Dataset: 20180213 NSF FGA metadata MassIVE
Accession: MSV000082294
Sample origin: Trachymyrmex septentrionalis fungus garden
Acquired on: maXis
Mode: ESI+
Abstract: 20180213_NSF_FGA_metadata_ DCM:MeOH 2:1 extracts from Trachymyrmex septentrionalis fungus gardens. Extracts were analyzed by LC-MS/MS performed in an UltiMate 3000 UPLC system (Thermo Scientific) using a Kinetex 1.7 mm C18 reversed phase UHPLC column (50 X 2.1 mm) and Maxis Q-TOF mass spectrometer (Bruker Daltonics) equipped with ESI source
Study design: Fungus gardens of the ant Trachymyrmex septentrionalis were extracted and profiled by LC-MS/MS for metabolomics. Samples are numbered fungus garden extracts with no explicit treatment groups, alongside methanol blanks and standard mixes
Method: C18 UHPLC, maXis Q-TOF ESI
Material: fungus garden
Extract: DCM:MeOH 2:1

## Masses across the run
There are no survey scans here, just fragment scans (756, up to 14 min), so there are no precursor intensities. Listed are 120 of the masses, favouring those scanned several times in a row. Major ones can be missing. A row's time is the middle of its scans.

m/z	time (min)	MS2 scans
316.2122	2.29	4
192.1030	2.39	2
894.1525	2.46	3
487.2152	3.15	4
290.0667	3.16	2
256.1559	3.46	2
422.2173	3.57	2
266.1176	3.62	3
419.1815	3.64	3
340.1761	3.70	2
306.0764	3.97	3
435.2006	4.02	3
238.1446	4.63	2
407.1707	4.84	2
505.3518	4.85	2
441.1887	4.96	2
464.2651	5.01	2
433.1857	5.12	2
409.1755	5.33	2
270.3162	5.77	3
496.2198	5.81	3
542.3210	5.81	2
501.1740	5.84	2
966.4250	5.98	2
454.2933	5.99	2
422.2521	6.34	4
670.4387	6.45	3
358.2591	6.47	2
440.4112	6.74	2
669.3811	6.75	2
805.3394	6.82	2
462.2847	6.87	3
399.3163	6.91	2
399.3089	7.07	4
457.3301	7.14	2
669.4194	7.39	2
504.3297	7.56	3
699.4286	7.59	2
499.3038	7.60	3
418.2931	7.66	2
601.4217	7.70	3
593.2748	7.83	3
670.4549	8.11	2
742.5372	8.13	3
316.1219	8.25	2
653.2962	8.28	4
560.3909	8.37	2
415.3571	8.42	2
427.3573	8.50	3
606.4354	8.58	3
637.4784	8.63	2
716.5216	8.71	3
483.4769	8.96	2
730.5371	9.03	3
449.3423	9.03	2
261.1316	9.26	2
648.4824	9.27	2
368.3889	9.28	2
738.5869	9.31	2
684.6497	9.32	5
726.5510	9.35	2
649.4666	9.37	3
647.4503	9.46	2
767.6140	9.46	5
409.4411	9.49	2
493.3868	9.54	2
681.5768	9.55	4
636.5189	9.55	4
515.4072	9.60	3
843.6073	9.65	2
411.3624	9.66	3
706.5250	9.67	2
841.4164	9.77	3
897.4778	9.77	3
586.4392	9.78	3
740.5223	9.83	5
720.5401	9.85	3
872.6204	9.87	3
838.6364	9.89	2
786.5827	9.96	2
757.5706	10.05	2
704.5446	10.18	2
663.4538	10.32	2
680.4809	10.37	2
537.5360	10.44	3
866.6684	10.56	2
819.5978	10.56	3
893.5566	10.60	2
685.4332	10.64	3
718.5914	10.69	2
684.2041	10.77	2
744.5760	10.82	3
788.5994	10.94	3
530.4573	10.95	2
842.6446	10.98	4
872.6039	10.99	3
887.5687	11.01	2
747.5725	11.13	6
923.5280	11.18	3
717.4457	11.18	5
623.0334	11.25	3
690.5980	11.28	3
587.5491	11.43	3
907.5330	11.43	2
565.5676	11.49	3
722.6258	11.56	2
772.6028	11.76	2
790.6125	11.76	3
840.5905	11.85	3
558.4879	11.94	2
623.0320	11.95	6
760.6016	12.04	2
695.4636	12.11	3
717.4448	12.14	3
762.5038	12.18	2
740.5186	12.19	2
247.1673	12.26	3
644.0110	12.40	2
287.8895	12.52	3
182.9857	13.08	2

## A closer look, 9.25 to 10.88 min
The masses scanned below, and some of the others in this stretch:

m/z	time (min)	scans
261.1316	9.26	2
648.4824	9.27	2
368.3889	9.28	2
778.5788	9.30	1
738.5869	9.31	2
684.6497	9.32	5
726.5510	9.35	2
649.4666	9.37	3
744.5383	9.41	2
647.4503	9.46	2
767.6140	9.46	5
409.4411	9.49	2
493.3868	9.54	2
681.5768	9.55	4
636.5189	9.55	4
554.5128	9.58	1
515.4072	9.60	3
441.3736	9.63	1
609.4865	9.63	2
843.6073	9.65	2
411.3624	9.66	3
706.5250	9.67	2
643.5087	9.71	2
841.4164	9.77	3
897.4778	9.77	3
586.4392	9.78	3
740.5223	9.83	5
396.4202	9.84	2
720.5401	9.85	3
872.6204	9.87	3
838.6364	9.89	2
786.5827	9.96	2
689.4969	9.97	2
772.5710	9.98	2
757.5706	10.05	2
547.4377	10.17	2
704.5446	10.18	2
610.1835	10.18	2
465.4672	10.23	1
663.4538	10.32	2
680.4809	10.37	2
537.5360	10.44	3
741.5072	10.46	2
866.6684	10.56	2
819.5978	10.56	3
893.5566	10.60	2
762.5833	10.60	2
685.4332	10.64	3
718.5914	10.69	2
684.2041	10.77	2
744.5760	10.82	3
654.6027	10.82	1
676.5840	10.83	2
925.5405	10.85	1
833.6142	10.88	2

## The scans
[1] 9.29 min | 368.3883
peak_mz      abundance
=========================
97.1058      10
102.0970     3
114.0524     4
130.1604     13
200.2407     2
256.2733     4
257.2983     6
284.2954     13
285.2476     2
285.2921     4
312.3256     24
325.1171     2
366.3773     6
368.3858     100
Ion formula probably C24H50NO+. A better scan would help confirm this.

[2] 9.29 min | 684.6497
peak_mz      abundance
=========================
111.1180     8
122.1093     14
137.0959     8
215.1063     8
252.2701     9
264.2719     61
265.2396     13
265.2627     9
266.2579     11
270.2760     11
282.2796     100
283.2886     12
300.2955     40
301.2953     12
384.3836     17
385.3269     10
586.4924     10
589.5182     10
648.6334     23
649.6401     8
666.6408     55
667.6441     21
A weak lead: Cer 42:0;O4, C42H85NO5, [M+H]+.
Peak formulas, by exact mass: 137.0959 = C9H13O+; 252.2701 = C17H34N+; 282.2796 = C18H36NO+; 384.3836 = C24H50NO2+; 666.6408 = C42H84NO4+ loss of H2O

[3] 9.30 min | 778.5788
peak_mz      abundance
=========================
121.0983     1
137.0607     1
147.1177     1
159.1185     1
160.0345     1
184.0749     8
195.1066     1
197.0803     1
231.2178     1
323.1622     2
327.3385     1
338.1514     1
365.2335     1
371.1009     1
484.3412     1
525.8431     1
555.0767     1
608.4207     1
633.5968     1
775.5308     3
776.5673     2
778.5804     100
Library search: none. No formula scored well. Fragments with one fitting formula: 147.1177 C11H15+, 137.0607 C8H9O2+.

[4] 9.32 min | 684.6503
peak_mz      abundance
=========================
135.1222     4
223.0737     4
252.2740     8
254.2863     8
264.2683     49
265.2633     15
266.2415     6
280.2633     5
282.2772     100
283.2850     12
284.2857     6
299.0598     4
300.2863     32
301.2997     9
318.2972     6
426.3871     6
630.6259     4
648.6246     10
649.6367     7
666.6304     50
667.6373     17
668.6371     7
Likely the lipid Cer 42:0;O4 (C42H85NO5, [M+H]+). A better scan would help confirm this.
Peak formulas, by exact mass: 264.2683 = C18H34N+; 280.2633 = C18H34NO+; 282.2772 = C18H36NO+; 318.2972 = C18H40NO3+; 648.6246 = C42H82NO3+ loss of 2 H2O

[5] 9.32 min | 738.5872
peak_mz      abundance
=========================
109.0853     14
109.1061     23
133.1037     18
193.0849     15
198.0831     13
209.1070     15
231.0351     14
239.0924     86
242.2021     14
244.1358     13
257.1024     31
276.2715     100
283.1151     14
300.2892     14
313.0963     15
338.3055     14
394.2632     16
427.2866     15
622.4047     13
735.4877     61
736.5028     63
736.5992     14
Ion formula probably C43H80NO8+. Some main peaks are unassigned, so the spectrum may be mixed.

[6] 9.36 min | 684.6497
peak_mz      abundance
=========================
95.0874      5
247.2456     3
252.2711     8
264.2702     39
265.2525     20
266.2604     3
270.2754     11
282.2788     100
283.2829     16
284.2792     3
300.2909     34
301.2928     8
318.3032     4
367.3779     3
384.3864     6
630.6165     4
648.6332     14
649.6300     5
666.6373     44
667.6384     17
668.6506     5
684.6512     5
A weak lead: Cer 42:0;O4, C42H85NO5, [M+H]+.
Peak formulas, by exact mass: 264.2702 = C18H34N+; 265.2525 = C18H33O+; 282.2788 = C18H36NO+; 300.2909 = C18H38NO2+; 666.6373 = C42H84NO4+ loss of H2O; 684.6512 = precursor

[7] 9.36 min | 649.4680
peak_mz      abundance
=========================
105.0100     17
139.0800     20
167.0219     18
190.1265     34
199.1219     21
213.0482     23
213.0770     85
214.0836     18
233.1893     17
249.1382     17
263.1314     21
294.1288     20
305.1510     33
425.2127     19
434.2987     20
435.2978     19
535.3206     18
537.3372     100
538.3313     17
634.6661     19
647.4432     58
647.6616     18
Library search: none. No formula scored well.

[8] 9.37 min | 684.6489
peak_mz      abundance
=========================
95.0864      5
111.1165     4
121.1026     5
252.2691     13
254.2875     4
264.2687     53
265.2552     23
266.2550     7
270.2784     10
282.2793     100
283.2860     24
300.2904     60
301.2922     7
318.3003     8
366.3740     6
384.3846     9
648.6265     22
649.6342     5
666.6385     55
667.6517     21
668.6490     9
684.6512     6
A weak lead: Cer 42:0;O4, C42H85NO5, [M+H]+.
Peak formulas, by exact mass: 95.0864 = C7H11+; 252.2691 = C17H34N+; 264.2687 = C18H34N+; 270.2784 = C17H36NO+; 282.2793 = C18H36NO+; 300.2904 = C18H38NO2+; 318.3003 = C18H40NO3+; 366.3740 = C24H48NO+; 384.3846 = C24H50NO2+; 648.6265 = C42H82NO3+ loss of 2 H2O; 666.6385 = C42H84NO4+ loss of H2O; 684.6512 = precursor

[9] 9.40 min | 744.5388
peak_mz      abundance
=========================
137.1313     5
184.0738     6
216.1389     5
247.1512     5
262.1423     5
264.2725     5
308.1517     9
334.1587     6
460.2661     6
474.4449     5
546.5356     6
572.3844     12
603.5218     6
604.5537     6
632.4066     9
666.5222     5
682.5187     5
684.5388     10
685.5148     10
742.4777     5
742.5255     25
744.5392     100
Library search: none. No formula scored well. Mass differences fit C2H8NO4P to 603.5218.

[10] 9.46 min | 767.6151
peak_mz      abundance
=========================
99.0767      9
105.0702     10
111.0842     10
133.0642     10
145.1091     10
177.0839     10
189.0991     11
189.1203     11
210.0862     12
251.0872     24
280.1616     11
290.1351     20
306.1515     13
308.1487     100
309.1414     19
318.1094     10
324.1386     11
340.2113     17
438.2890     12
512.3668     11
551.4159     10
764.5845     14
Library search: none. No formula scored well. Fragments with one fitting formula: 105.0702 C8H9+.

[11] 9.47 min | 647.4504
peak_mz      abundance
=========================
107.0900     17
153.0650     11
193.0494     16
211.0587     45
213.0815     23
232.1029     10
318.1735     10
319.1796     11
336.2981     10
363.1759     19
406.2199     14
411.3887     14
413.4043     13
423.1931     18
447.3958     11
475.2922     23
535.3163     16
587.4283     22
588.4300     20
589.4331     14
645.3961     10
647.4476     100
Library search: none. No formula scored well. Mass differences fit C2H4O2 to 587.4283.

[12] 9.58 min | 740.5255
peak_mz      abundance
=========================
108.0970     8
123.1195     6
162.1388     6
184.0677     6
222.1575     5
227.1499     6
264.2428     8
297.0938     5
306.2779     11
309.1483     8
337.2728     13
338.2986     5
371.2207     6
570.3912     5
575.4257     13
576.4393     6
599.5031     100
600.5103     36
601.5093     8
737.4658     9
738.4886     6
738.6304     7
The ion is C41H75NO8P+.
Peak formulas, by exact mass: 306.2779 = C20H36NO+; 309.1483 = C20H21O3+; 337.2728 = C21H37O3+; 570.3912 = C31H57NO6P+; 599.5031 = C39H67O4+; 600.5103 = C35H71NO4P+

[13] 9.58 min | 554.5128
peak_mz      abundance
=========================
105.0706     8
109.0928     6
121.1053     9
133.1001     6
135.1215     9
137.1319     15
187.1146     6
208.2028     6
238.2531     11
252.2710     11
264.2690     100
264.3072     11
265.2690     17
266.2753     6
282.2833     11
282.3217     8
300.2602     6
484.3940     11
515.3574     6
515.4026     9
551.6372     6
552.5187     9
Likely the lipid Cer 34:1;O3 (C34H67NO4, [M+H]+).
Peak formulas, by exact mass: 105.0706 = C8H9+; 133.1001 = C10H13+; 137.1319 = C10H17+; 238.2531 = C16H32N+; 264.2690 = C18H34N+

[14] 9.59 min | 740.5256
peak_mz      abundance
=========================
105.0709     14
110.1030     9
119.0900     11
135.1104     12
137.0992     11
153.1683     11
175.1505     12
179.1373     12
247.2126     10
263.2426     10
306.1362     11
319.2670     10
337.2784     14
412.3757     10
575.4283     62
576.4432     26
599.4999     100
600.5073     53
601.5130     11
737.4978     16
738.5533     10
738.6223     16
[M+H]+ of PE 36:4, C41H74NO8P (rule-based lipid annotation). Sum composition; the individual chains are not resolved.
Peak formulas, by exact mass: 105.0709 = C8H9+; 412.3757 = C25H50NO3+; 599.4999 = C39H67O4+; 600.5073 = C35H71NO4P+

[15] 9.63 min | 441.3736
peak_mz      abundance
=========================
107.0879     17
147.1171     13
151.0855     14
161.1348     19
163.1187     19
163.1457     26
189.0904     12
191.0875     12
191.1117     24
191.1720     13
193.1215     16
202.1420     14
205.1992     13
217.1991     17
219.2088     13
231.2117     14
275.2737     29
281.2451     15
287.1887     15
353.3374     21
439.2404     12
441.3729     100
Ion formula probably C30H49O2+. Some main peaks are unassigned, so the spectrum may be mixed.

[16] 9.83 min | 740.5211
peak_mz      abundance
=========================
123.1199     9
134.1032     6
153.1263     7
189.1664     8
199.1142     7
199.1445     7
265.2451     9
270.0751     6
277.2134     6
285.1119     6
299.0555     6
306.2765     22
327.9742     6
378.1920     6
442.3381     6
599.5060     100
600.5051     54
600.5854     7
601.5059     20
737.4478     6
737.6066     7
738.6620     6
PE 36:4, C41H74NO8P, [M+H]+; phosphatidylethanolamine by its class-specific fragments.
Peak formulas, by exact mass: 153.1263 = C10H17O+; 277.2134 = C18H29O2+; 285.1119 = C17H17O4+; 306.2765 = C20H36NO+; 599.5060 = C39H67O4+; 600.5051 = C35H71NO4P+

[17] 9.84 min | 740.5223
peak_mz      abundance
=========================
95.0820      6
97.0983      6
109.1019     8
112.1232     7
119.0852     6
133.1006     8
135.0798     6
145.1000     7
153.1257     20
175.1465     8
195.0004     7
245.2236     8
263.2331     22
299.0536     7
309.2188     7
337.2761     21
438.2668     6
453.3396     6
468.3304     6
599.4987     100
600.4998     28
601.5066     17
Lipid: PE 36:4 (C41H74NO8P, [M+H]+).
Peak formulas, by exact mass: 109.1019 = C8H13+; 119.0852 = C9H11+; 133.1006 = C10H13+; 135.0798 = C9H11O+; 145.1000 = C11H13+; 153.1257 = C10H17O+; 175.1465 = C13H19+; 599.4987 = C39H67O4+

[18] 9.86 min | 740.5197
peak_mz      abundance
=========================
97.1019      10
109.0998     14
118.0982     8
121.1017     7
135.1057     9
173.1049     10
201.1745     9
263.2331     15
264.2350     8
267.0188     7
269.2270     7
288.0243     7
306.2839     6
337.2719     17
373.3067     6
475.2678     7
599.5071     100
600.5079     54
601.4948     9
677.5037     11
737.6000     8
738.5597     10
Lipid: PE 36:4 (C41H74NO8P, [M+H]+).
Peak formulas, by exact mass: 97.1019 = C7H13+; 109.0998 = C8H13+; 121.1017 = C9H13+; 267.0188 = C15H8O3P+; 269.2270 = C20H29+; 288.0243 = C10H11NO7P+; 337.2719 = C21H37O3+; 373.3067 = C25H41O2+; 599.5071 = C39H67O4+; 600.5079 = C35H71NO4P+; 601.4948 = C35H70O5P+

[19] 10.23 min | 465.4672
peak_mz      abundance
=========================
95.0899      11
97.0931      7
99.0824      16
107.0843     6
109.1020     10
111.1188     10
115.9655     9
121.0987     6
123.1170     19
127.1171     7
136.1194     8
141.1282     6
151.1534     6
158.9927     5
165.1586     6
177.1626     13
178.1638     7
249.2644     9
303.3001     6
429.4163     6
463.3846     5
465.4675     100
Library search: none. No formula scored well. Fragments with one fitting formula: 141.1282 C9H17O+, 123.1170 C9H15+, 109.1020 C8H13+.

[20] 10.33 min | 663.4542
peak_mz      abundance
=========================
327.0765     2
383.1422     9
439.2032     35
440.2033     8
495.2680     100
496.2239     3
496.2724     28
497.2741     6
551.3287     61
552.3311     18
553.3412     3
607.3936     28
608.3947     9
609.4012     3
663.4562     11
[M+H]+, C42H63O4P, CC(C)(C)c1ccc(OP(=O)(Oc2ccc(C(C)(C)C)cc2C(C)(C)C)Oc2ccc(C(C)(C)C)cc2C(C)(C)C)c(C(C)(C)C)c1, Tris(2,4-di-tert-butylphenyl)phosphate [level 2].
Peak formulas, by exact mass: 327.0765 = C18H16O4P+; 383.1422 = C22H24O4P+; 439.2032 = C26H32O4P+; 495.2680 = C30H40O4P+; 551.3287 = C34H48O4P+; 607.3936 = C38H56O4P+ loss of C4H8; 609.4012 = C38H58O4P+ loss of C4H6; 663.4562 = precursor

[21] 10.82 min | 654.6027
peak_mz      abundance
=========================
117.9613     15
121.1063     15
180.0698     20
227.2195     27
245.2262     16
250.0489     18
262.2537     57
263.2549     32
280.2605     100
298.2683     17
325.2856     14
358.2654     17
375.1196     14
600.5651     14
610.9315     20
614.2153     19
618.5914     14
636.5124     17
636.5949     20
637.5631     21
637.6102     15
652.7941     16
A weak lead: Cer 40:1;O4, C40H79NO5, [M+H]+. Some main peaks are unassigned, so the spectrum may be mixed.

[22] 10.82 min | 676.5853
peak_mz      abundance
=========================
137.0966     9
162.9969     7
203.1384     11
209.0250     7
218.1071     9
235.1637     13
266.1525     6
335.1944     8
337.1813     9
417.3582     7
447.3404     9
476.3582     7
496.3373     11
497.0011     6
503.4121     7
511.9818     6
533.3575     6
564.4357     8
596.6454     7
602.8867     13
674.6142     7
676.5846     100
Elutes with scan 21, and the two masses fit one molecule, C40H79NO5, as [M+H]+ there and [M+Na]+ here. That would make the ion C40H79NNaO5+.

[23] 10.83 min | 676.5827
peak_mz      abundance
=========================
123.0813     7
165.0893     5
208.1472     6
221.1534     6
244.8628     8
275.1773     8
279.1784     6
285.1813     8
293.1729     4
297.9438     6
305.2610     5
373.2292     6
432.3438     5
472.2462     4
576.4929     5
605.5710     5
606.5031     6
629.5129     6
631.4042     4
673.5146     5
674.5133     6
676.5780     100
Appears at about the same time as scan 21, and together they fit one molecule, C40H79NO5, as [M+H]+ there and [M+Na]+ here. So this ion is probably C40H79NNaO5+.

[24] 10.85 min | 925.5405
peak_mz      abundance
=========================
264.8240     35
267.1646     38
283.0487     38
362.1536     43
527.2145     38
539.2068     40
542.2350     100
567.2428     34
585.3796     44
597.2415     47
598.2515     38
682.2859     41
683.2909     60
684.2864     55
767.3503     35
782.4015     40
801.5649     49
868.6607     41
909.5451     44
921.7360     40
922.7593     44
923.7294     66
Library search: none. No formula scored well.

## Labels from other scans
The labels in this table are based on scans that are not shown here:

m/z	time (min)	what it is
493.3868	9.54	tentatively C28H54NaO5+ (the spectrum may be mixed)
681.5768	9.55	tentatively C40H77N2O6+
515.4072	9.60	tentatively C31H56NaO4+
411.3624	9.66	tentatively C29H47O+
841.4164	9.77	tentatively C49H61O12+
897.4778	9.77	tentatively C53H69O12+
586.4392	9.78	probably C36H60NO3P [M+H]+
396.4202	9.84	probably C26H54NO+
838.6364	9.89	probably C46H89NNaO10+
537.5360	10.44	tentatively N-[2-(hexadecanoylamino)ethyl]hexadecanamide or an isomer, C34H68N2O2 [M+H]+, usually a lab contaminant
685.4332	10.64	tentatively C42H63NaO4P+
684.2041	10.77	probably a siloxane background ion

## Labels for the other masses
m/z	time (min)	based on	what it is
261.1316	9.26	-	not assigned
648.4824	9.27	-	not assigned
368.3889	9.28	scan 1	tentatively C24H50NO+
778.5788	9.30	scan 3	not assigned
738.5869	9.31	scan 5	tentatively C43H80NO8+ (the spectrum may be mixed)
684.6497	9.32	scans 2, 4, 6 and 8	likely Cer 42:0;O4, C42H85NO5 [M+H]+
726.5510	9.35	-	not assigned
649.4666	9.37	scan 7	not assigned
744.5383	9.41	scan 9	not assigned
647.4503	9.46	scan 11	not assigned
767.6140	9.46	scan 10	not assigned
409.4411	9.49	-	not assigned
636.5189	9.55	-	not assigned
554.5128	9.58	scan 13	likely Cer 34:1;O3, C34H67NO4 [M+H]+
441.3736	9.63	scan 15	tentatively C30H49O2+ (the spectrum may be mixed)
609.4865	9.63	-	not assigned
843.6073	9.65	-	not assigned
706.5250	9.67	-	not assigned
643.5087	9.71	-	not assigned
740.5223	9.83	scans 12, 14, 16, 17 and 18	PE 36:4, C41H74NO8P [M+H]+
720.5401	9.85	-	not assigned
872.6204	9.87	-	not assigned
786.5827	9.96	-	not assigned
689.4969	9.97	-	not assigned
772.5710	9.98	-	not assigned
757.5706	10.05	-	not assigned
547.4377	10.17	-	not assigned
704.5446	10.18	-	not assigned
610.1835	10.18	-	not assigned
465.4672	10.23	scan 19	not assigned
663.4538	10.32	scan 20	putatively Tris(2,4-di-tert-butylphenyl)phosphate, C42H63O4P [M+H]+, usually a lab contaminant
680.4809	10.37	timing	probably [M+NH4]+ of the molecule that gives 663.4538 (putatively Tris(2,4-di-tert-butylphenyl)phosphate), usually a lab contaminant
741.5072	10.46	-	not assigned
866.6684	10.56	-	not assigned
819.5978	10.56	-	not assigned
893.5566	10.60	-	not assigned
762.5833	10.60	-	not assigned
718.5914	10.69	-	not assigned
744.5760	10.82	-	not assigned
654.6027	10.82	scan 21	tentatively Cer 40:1;O4, C40H79NO5 [M+H]+ (the spectrum may be mixed)
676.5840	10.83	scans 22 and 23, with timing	probably [M+Na]+ of the molecule that gives 654.6027 (tentatively Cer 40:1;O4)
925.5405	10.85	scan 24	not assigned
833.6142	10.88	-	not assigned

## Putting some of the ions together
- At 10.32 min, 2 masses probably come from one molecule, putatively Tris(2,4-di-tert-butylphenyl)phosphate (C42H63O4P), usually a lab contaminant: 663.4538 [M+H]+ and 680.4809 [M+NH4]+.
- At 10.82 min, 2 masses probably come from one molecule, tentatively Cer 40:1;O4 (C40H79NO5): 654.6027 [M+H]+ and 676.5840 [M+Na]+.